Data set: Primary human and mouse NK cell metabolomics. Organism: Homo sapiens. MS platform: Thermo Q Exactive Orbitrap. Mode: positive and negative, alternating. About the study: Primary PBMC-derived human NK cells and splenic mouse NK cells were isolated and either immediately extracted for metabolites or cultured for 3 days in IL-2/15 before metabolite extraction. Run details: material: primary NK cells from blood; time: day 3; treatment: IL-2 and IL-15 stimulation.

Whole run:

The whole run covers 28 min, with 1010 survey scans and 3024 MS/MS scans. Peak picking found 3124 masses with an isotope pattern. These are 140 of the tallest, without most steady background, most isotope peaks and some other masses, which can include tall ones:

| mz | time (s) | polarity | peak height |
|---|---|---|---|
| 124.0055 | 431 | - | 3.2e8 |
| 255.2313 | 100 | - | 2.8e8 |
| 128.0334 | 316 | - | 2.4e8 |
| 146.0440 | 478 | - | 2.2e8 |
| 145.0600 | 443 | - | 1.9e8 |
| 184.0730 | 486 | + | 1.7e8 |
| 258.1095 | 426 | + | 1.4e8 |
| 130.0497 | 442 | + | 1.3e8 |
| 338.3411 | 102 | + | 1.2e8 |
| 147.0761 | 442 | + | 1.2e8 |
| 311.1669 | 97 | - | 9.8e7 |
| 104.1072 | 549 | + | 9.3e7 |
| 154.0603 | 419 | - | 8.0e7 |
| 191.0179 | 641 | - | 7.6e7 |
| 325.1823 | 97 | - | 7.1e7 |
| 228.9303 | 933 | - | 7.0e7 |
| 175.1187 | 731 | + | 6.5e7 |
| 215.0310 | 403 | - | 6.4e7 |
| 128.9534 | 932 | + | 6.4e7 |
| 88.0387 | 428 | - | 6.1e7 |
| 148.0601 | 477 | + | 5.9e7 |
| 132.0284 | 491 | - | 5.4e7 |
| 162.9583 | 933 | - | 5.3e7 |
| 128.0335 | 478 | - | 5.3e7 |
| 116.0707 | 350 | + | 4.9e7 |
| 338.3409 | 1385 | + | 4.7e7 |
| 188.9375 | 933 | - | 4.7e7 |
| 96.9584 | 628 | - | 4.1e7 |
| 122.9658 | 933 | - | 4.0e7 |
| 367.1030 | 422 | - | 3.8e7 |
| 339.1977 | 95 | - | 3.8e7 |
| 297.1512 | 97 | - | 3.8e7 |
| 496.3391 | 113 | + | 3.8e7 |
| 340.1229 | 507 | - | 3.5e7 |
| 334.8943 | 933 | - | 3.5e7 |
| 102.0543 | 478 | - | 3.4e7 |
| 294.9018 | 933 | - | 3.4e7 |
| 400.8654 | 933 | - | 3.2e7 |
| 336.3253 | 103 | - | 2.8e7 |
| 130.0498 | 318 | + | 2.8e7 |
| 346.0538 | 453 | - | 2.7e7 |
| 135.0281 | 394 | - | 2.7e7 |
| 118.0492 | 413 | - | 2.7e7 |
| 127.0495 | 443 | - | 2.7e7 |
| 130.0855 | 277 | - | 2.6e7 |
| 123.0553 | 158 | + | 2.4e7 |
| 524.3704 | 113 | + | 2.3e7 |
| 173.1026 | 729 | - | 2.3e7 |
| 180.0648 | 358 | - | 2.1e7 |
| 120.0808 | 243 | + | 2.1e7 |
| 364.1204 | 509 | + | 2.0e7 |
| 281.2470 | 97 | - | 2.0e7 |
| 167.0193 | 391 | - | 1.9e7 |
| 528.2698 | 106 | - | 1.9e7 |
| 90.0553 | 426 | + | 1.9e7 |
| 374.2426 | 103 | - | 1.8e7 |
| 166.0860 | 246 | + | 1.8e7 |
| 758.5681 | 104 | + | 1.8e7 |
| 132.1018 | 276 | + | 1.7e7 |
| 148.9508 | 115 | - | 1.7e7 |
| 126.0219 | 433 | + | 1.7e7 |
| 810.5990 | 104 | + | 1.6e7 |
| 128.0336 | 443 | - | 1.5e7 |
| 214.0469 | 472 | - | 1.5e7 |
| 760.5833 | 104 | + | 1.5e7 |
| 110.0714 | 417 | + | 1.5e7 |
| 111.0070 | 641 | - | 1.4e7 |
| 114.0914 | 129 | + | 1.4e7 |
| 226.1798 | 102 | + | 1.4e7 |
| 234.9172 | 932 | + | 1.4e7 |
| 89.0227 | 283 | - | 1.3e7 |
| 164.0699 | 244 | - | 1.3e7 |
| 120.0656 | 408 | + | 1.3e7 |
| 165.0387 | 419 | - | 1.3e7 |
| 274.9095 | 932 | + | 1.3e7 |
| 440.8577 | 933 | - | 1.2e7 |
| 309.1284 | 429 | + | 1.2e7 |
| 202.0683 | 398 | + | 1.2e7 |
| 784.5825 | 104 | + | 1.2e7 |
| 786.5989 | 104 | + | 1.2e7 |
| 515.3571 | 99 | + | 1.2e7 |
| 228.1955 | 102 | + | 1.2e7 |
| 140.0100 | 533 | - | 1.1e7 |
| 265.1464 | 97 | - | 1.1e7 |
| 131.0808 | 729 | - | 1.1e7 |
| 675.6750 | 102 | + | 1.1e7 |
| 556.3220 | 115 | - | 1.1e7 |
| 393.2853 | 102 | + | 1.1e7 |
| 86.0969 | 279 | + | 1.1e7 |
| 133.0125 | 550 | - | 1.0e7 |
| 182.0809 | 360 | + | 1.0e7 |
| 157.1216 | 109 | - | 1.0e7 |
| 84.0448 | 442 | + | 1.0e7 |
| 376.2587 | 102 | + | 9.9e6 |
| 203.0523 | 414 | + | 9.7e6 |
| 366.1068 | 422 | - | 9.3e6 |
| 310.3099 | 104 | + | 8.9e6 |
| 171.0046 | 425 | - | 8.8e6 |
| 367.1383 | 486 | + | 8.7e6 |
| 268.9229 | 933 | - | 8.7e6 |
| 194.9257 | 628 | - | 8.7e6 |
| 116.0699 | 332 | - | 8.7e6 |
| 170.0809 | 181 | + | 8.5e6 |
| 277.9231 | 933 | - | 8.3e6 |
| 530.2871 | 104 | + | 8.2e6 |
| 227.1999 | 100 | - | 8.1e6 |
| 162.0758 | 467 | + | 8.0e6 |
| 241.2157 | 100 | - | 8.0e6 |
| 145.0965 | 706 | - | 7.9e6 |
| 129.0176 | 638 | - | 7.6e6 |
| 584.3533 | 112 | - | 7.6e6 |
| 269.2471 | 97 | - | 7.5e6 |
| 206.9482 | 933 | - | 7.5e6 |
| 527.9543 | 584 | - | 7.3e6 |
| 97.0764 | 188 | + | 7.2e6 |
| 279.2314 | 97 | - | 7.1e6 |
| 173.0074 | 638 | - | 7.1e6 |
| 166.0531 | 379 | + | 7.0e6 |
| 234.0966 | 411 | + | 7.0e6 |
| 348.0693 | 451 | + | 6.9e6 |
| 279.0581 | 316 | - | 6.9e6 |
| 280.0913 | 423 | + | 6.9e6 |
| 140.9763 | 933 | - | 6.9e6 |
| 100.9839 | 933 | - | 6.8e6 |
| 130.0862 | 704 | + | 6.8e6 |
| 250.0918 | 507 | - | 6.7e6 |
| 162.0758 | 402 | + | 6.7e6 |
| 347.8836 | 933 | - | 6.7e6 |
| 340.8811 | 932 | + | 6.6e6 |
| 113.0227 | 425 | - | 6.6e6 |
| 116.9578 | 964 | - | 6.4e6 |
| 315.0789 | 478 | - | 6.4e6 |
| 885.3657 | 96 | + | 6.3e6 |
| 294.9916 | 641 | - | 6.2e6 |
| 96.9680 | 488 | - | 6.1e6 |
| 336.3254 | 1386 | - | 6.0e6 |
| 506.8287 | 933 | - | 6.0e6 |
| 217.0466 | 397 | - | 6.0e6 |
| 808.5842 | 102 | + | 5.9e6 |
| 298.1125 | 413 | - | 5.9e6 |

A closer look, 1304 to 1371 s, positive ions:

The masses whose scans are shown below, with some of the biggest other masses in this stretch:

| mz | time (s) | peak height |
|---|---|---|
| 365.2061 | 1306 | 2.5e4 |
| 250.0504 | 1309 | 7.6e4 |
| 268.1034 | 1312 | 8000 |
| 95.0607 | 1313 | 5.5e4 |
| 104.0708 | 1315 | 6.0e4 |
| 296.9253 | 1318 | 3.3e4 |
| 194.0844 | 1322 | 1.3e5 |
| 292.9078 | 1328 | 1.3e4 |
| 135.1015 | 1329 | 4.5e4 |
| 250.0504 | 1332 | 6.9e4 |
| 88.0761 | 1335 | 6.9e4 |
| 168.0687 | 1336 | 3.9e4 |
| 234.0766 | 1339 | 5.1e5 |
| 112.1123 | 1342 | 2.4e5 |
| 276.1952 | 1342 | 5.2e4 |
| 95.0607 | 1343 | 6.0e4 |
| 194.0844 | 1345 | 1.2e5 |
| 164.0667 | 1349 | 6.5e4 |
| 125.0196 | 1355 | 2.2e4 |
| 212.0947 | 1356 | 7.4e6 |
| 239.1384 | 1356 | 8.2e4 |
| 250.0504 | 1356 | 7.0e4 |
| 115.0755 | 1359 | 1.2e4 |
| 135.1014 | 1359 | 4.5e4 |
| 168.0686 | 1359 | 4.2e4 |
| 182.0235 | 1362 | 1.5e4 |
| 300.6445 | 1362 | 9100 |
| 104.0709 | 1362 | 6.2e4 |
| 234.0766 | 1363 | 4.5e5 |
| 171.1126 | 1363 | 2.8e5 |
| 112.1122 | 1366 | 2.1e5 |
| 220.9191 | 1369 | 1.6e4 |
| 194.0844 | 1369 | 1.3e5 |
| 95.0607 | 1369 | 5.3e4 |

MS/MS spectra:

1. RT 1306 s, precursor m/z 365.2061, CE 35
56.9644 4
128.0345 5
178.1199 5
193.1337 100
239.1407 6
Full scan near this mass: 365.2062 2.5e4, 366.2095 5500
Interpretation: Ranked ion formulas (unconfirmed): C19H29N2O5+, score 0.44.

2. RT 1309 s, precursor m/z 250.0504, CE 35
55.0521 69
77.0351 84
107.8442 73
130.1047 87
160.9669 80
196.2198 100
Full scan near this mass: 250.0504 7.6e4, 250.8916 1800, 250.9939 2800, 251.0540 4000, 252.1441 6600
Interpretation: Ion formula C7H17KNO4S+; adduct and structure open. Another ion of the same compound would help confirm this. Much of the strong signal is not assigned to this ion.

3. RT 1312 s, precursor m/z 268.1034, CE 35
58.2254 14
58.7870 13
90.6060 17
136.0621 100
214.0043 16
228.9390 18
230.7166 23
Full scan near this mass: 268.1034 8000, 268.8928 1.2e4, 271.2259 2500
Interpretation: Likely formula C10H13N5O4 ([M+H]+, ion C10H14N5O4+). Much of the strong signal is not assigned to this ion.

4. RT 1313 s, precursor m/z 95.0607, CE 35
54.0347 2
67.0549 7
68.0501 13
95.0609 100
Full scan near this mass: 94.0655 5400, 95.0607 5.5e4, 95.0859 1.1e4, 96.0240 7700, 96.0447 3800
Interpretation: Likely formula C5H6N2 ([M+H]+, ion C5H7N2+). Confidence 0.75.
Fragment ions: 54.0347 C3H4N+ (loss of C2H3N); 68.0501 C4H6N+ (loss of HCN); 95.0609 C5H7N2+ precursor
Candidates for C5H6N2 [M+H]+, with the chance of each: 2-methylpyrazine, Cc1cnccn1: 0.09; 1-Vinylimidazole, C=Cn1ccnc1: 0.07; not listed: 0.84

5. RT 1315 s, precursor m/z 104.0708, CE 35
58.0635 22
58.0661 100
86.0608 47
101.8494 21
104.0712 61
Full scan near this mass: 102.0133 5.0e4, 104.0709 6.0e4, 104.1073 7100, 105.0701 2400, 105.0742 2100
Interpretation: Best ion formula, uncertain: C4H10NO2+. Confidence 0.90.
Fragment ions: 58.0661 C3H8N+ (loss of CH2O2); 86.0608 C4H8NO+ (loss of H2O); 104.0712 C4H10NO2+ precursor

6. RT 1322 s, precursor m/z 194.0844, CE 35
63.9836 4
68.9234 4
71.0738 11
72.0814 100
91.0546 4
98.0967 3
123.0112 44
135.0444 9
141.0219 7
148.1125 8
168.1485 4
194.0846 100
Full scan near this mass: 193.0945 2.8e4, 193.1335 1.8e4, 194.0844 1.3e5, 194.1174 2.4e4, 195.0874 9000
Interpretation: Best ion formula, uncertain: C7H16NO3S+. Confidence 0.77.
Fragment ions: 72.0814 C4H10N+; 123.0112 C3H7O3S+ (loss of C4H9N); 194.0846 C7H16NO3S+ precursor

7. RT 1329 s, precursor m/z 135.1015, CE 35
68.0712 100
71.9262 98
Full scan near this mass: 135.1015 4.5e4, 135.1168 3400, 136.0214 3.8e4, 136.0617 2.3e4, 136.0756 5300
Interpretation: Ion formula C6H15O3+; adduct and structure open. A better scan would help confirm this.

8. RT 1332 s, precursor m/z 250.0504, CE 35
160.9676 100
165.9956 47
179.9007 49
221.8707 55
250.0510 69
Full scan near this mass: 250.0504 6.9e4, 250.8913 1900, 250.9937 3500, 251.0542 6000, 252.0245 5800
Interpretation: Ion formula C7H17KNO4S+; adduct and structure open. Another ion of the same compound would help confirm this.

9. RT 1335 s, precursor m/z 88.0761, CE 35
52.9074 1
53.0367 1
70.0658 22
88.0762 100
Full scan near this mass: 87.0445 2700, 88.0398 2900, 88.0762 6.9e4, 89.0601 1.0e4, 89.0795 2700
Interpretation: Likely formula C4H9NO ([M+H]+, ion C4H10NO+). A better scan would help confirm this. Confidence 0.73.
Fragment ions: 70.0658 C4H8N+ (loss of H2O); 88.0762 C4H10NO+ precursor
Candidates for C4H9NO [M+H]+, with the chance of each: 2-(1-Aziridinyl)ethanol, OCCN1CC1: 0.26; (1-methylaziridin-2-yl)methanol, CN1CC1CO: 0.06; 1-(methylamino)prop-2-en-1-ol, C=CC(O)NC: 0.04; not listed: 0.64

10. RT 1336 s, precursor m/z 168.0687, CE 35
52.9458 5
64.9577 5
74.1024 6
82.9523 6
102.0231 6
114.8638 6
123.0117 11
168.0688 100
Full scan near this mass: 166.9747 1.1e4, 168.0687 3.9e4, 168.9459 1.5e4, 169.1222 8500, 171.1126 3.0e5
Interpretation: Best ion formula, uncertain: C5H14NO3S+. May be an in-source fragment.

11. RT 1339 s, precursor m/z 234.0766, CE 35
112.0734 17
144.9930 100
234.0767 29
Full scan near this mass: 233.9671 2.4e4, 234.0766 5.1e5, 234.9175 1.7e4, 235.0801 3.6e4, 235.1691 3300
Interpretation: Likely formula C7H17NO4S ([M+Na]+, ion C7H17NNaO4S+). A better scan would help confirm this. Confidence 0.84.
Fragment ions: 112.0734 C4H11NNaO+; 144.9930 C3H6NaO3S+ (loss of C4H11NO); 234.0767 C7H17NNaO4S+ precursor
Candidates for C7H17NO4S [M+Na]+, with the chance of each: C[N+](C)(CCO)CCCS(=O)(=O)[O-]: 0.43; not listed: 0.57

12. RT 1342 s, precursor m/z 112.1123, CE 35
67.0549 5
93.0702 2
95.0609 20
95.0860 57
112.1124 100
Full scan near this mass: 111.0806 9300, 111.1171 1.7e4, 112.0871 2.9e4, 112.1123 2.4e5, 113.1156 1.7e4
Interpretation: Ion formula C7H14N+; adduct and structure open. Confidence 1.00.
Fragment ions: 67.0549 C5H7+ (loss of C2H7N); 95.0860 C7H11+ (loss of NH3); 112.1124 C7H14N+ precursor

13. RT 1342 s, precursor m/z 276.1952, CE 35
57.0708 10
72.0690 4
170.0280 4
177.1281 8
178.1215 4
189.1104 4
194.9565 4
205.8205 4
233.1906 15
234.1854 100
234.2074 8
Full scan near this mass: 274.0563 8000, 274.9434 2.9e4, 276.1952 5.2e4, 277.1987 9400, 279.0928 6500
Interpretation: Ion formula C17H26NO2+; adduct and structure open. Confidence 0.93.
Fragment ions: 57.0708 C4H9+; 177.1281 C12H17O+ (loss of C5H9NO); 233.1906 C16H25O+ (loss of HNCO); 234.1854 C15H24NO+ (loss of C2H2O)
Candidates for C17H25NO2 [M+H]+, with the chance of each: CC(C)(C)c1cc(C2CC(=O)N2)cc(C(C)(C)C)c1O (in silico): 0.10; 3-(3,5-ditert-butyl-2-hydroxyphenyl)prop-2-enamide, CC(C)(C)c1cc(C=CC(N)=O)c(O)c(C(C)(C)C)c1: 0.03; not listed: 0.87

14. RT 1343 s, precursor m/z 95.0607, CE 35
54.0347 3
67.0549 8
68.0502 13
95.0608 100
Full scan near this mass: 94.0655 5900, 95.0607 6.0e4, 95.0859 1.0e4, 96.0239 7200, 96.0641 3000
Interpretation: Likely formula C5H6N2 ([M+H]+, ion C5H7N2+). Confidence 0.75.
Fragment ions: 54.0347 C3H4N+ (loss of C2H3N); 68.0502 C4H6N+ (loss of HCN); 95.0608 C5H7N2+ precursor
Candidates for C5H6N2 [M+H]+, with the chance of each: 2-methylpyrazine, Cc1cnccn1: 0.09; 1-Vinylimidazole, C=Cn1ccnc1: 0.07; not listed: 0.84

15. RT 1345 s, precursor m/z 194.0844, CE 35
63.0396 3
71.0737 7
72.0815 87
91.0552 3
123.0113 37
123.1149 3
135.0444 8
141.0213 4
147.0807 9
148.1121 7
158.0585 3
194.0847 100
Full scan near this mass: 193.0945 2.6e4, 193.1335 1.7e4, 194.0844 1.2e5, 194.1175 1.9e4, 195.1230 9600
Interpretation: [M+H-H2O]+ of C7H17NO4S; a weak lead is 3-[2-hydroxypropyl(methyl)amino]propane-1-sulfonic acid, CC(O)CN(C)CCCS(=O)(=O)O or something close to it. Confidence 0.50.
Fragment ions: 72.0815 C4H10N+; 123.0113 C3H7O3S+ (loss of C4H9N); 194.0847 C7H16NO3S+ precursor
Candidates for C7H17NO4S [M+H-H2O]+, with the chance of each: 3-[2-hydroxypropyl(methyl)amino]propane-1-sulfonic acid, CC(O)CN(C)CCCS(=O)(=O)O: 0.27; C[N+](C)(CCO)CCCS(=O)(=O)[O-]: 0.03; not listed: 0.70

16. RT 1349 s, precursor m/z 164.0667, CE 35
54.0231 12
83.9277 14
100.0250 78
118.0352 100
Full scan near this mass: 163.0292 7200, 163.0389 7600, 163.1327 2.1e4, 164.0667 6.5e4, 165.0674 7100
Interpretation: Reads as magnesium adduct ion (MgC6H10N3O+). Confidence 0.66.

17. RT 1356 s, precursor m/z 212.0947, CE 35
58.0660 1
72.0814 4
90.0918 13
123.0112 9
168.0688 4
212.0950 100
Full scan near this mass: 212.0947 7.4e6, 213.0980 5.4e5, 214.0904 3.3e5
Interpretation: Ion formula C7H18NO4S+; adduct and structure open. Confidence 1.00. Likely class: Organic sulfonic acids and derivatives.
Fragment ions: 58.0660 C3H8N+; 72.0814 C4H10N+; 90.0918 C4H12NO+; 123.0112 C3H7O3S+ (loss of C4H11NO); 168.0688 C5H14NO3S+ (loss of C2H4O); 212.0950 C7H18NO4S+ precursor

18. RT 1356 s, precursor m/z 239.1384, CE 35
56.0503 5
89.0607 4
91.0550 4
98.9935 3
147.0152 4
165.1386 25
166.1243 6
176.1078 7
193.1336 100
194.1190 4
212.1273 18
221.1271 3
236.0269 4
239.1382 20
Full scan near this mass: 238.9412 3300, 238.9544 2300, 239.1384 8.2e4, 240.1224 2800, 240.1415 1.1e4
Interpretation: Ion formula C12H19N2O3+; adduct and structure open. Confidence 0.98. Likely class: Carboxylic acids and derivatives.
Fragment ions: 56.0503 C3H6N+; 165.1386 C10H17N2+ (loss of C2H2O3); 166.1243 C10H16NO+ (loss of C2H3NO2); 176.1078 C11H14NO+ (loss of CH5NO2); 193.1336 C11H17N2O+ (loss of CH2O2); 194.1190 C11H16NO2+ (loss of CH3NO); 212.1273 C11H18NO3+ (loss of HCN); 239.1382 C12H19N2O3+ precursor
Candidates for C12H18N2O3 [M+H]+, with the chance of each: O=C(O)C1C2CNCC(C2)C2CCCC(=O)N21: 0.04; 2-amino-6-(2-formyl-5-methylpyrrol-1-yl)hexanoic acid, Cc1ccc(C=O)n1CCCCC(N)C(=O)O (in silico): 0.04; O=C(O)C1CC2(CN1)CC1(CCCC1)NC2=O: 0.03; not listed: 0.89

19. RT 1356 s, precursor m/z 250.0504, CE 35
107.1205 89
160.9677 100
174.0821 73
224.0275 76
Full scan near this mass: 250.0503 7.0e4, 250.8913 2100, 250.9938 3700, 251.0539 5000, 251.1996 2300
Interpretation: Ion formula C7H17KNO4S+; adduct and structure open. Another ion of the same compound would help confirm this. Much of the strong signal is not assigned to this ion.

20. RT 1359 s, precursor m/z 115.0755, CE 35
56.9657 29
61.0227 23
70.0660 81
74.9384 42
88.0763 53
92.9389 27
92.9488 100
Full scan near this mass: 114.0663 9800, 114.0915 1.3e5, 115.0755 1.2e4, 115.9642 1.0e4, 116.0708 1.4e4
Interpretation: By mass alone: 70.0660 C4H8N+. The spectrum may be mixed.

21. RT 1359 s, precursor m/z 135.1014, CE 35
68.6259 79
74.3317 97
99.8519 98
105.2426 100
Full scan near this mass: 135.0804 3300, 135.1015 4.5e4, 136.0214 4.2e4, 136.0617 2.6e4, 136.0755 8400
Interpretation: Ion formula C6H15O3+; adduct and structure open. A better scan would help confirm this. Much of the strong signal is not assigned to this ion.

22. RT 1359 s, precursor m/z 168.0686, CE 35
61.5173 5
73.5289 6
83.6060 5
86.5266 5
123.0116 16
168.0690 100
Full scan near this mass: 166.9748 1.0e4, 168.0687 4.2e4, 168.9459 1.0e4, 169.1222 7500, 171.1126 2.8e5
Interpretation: Ion formula C5H14NO3S+; adduct and structure open. May be an in-source fragment.

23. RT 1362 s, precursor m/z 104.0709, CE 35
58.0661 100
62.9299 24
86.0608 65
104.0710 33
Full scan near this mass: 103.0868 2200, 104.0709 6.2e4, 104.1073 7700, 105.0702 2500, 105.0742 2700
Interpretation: Ion formula C4H10NO2+; adduct and structure open. Confidence 0.96.
Fragment ions: 58.0661 C3H8N+ (loss of CH2O2); 86.0608 C4H8NO+ (loss of H2O); 104.0710 C4H10NO2+ precursor
Candidates for C4H9NO2 [M+H]+, with the chance of each: 3-amino-1-hydroxybutan-2-one, CC(N)C(=O)CO: 0.08; N-(2-hydroxypropan-2-yl)formamide, CC(C)(O)NC=O: 0.04; CN1CC(O)(O)C1 (in silico): 0.03; not listed: 0.85

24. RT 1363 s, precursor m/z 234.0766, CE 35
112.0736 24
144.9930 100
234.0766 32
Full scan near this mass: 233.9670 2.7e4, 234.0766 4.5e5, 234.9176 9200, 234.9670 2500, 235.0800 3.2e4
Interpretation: Likely formula C7H17NO4S ([M+Na]+, ion C7H17NNaO4S+). Confidence 0.99. Likely class: Organic sulfonic acids and derivatives.
Fragment ions: 112.0736 C4H11NNaO+; 144.9930 C3H6NaO3S+ (loss of C4H11NO); 234.0766 C7H17NNaO4S+ precursor
Candidates for C7H17NO4S [M+Na]+, with the chance of each: C[N+](C)(CCO)CCCS(=O)(=O)[O-]: 0.33; not listed: 0.67

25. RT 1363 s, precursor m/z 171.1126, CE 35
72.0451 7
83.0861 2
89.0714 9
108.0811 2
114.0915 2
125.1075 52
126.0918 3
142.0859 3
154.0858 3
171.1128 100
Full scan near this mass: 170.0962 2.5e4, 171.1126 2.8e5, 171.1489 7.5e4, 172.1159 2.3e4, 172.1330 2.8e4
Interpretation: Ion formula C8H15N2O2+; adduct and structure open. Confidence 0.99.
Fragment ions: 72.0451 C3H6NO+ (loss of C5H9NO); 89.0714 C3H9N2O+ (loss of C5H6O); 125.1075 C7H13N2+ (loss of CH2O2); 126.0918 C7H12NO+ (loss of CH3NO); 142.0859 C7H12NO2+ (loss of CH3N); 154.0858 C8H12NO2+ (loss of NH3); 171.1128 C8H15N2O2+ precursor

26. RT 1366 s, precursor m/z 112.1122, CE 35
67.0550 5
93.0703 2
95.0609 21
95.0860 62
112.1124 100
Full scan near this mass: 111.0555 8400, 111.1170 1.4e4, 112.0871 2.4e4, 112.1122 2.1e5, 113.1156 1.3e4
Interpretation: Ion formula C7H14N+; adduct and structure open. Confidence 1.00.
Fragment ions: 67.0550 C5H7+ (loss of C2H7N); 95.0860 C7H11+ (loss of NH3); 112.1124 C7H14N+ precursor

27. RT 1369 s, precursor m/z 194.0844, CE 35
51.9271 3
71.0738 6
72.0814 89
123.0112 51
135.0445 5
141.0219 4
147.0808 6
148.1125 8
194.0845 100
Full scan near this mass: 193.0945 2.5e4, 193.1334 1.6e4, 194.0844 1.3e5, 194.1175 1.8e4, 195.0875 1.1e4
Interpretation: [M+H-H2O]+ of C7H17NO4S; a weak lead is 3-[2-hydroxypropyl(methyl)amino]propane-1-sulfonic acid, CC(O)CN(C)CCCS(=O)(=O)O or something close to it. Confidence 0.50.
Fragment ions: 72.0814 C4H10N+; 123.0112 C3H7O3S+ (loss of C4H9N); 194.0845 C7H16NO3S+ precursor
Candidates for C7H17NO4S [M+H-H2O]+, with the chance of each: 3-[2-hydroxypropyl(methyl)amino]propane-1-sulfonic acid, CC(O)CN(C)CCCS(=O)(=O)O: 0.27; C[N+](C)(CCO)CCCS(=O)(=O)[O-]: 0.03; not listed: 0.70

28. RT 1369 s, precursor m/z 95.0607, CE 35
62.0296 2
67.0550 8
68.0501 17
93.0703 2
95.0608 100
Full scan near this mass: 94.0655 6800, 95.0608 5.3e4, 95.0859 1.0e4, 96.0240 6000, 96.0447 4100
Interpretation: Likely formula C5H6N2 ([M+H]+, ion C5H7N2+). Confidence 0.93.
Fragment ions: 68.0501 C4H6N+ (loss of HCN); 95.0608 C5H7N2+ precursor
Candidates for C5H6N2 [M+H]+, with the chance of each: 2-methylpyrazine, Cc1cnccn1: 0.21; not listed: 0.79

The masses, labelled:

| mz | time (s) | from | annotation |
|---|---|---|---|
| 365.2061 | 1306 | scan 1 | unassigned |
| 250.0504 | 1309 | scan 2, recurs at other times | probably C7H17KNO4S+ (the spectrum may be mixed) (perhaps background, or a peak's tail) |
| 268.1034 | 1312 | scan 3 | probably C10H13N5O4 [M+H]+ (the spectrum may be mixed) |
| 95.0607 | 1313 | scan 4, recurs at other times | probably C5H6N2 [M+H]+ (perhaps background, or a peak's tail) |
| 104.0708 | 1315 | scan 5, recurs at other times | tentatively C4H10NO2+ (perhaps background, or a peak's tail) |
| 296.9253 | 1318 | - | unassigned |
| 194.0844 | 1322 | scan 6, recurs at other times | tentatively C7H16NO3S+ (perhaps background, or a peak's tail) |
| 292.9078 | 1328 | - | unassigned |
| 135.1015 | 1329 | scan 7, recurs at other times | probably C6H15O3+ (perhaps background, or a peak's tail) |
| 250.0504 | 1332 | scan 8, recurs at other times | probably C7H17KNO4S+ (perhaps background, or a peak's tail) |
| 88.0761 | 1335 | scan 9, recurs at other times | probably C4H9NO [M+H]+ (perhaps background, or a peak's tail) |
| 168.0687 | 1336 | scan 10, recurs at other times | tentatively C5H14NO3S+ (perhaps background, or a peak's tail) |
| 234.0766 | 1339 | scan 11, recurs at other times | probably C7H17NO4S [M+Na]+ (perhaps background, or a peak's tail) |
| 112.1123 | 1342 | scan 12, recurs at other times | C7H14N+ (perhaps background, or a peak's tail) |
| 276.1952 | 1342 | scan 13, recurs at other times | C17H26NO2+ (perhaps background, or a peak's tail) |
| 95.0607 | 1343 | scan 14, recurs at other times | probably C5H6N2 [M+H]+ (perhaps background, or a peak's tail) |
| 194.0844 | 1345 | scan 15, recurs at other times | tentatively 3-[2-hydroxypropyl(methyl)amino]propane-1-sulfonic acid or an isomer, C7H17NO4S [M+H-H2O]+, usually a lab contaminant (perhaps background, or a peak's tail) |
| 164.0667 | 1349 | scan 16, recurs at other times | probably a magnesium adduct ion (perhaps background, or a peak's tail) |
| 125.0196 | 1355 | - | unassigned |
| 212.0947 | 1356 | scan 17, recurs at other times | C7H18NO4S+ (perhaps background, or a peak's tail) |
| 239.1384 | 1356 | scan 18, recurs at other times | C12H19N2O3+ (perhaps background, or a peak's tail) |
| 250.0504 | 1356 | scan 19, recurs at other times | probably C7H17KNO4S+ (the spectrum may be mixed) (perhaps background, or a peak's tail) |
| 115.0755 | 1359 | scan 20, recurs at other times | unassigned (perhaps background, or a peak's tail) |
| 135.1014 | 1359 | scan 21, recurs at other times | probably C6H15O3+ (the spectrum may be mixed) (perhaps background, or a peak's tail) |
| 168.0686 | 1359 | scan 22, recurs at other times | probably C5H14NO3S+ (perhaps background, or a peak's tail) |
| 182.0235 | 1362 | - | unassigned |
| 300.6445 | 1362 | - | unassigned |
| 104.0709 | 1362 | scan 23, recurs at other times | C4H10NO2+ (perhaps background, or a peak's tail) |
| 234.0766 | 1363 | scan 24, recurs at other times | probably C7H17NO4S [M+Na]+ (perhaps background, or a peak's tail) |
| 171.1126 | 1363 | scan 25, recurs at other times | C8H15N2O2+ (perhaps background, or a peak's tail) |
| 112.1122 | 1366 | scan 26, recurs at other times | C7H14N+ (perhaps background, or a peak's tail) |
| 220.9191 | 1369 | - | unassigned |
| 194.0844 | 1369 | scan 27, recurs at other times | tentatively 3-[2-hydroxypropyl(methyl)amino]propane-1-sulfonic acid or an isomer, C7H17NO4S [M+H-H2O]+, usually a lab contaminant (perhaps background, or a peak's tail) |
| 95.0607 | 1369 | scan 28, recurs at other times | probably C5H6N2 [M+H]+ (perhaps background, or a peak's tail) |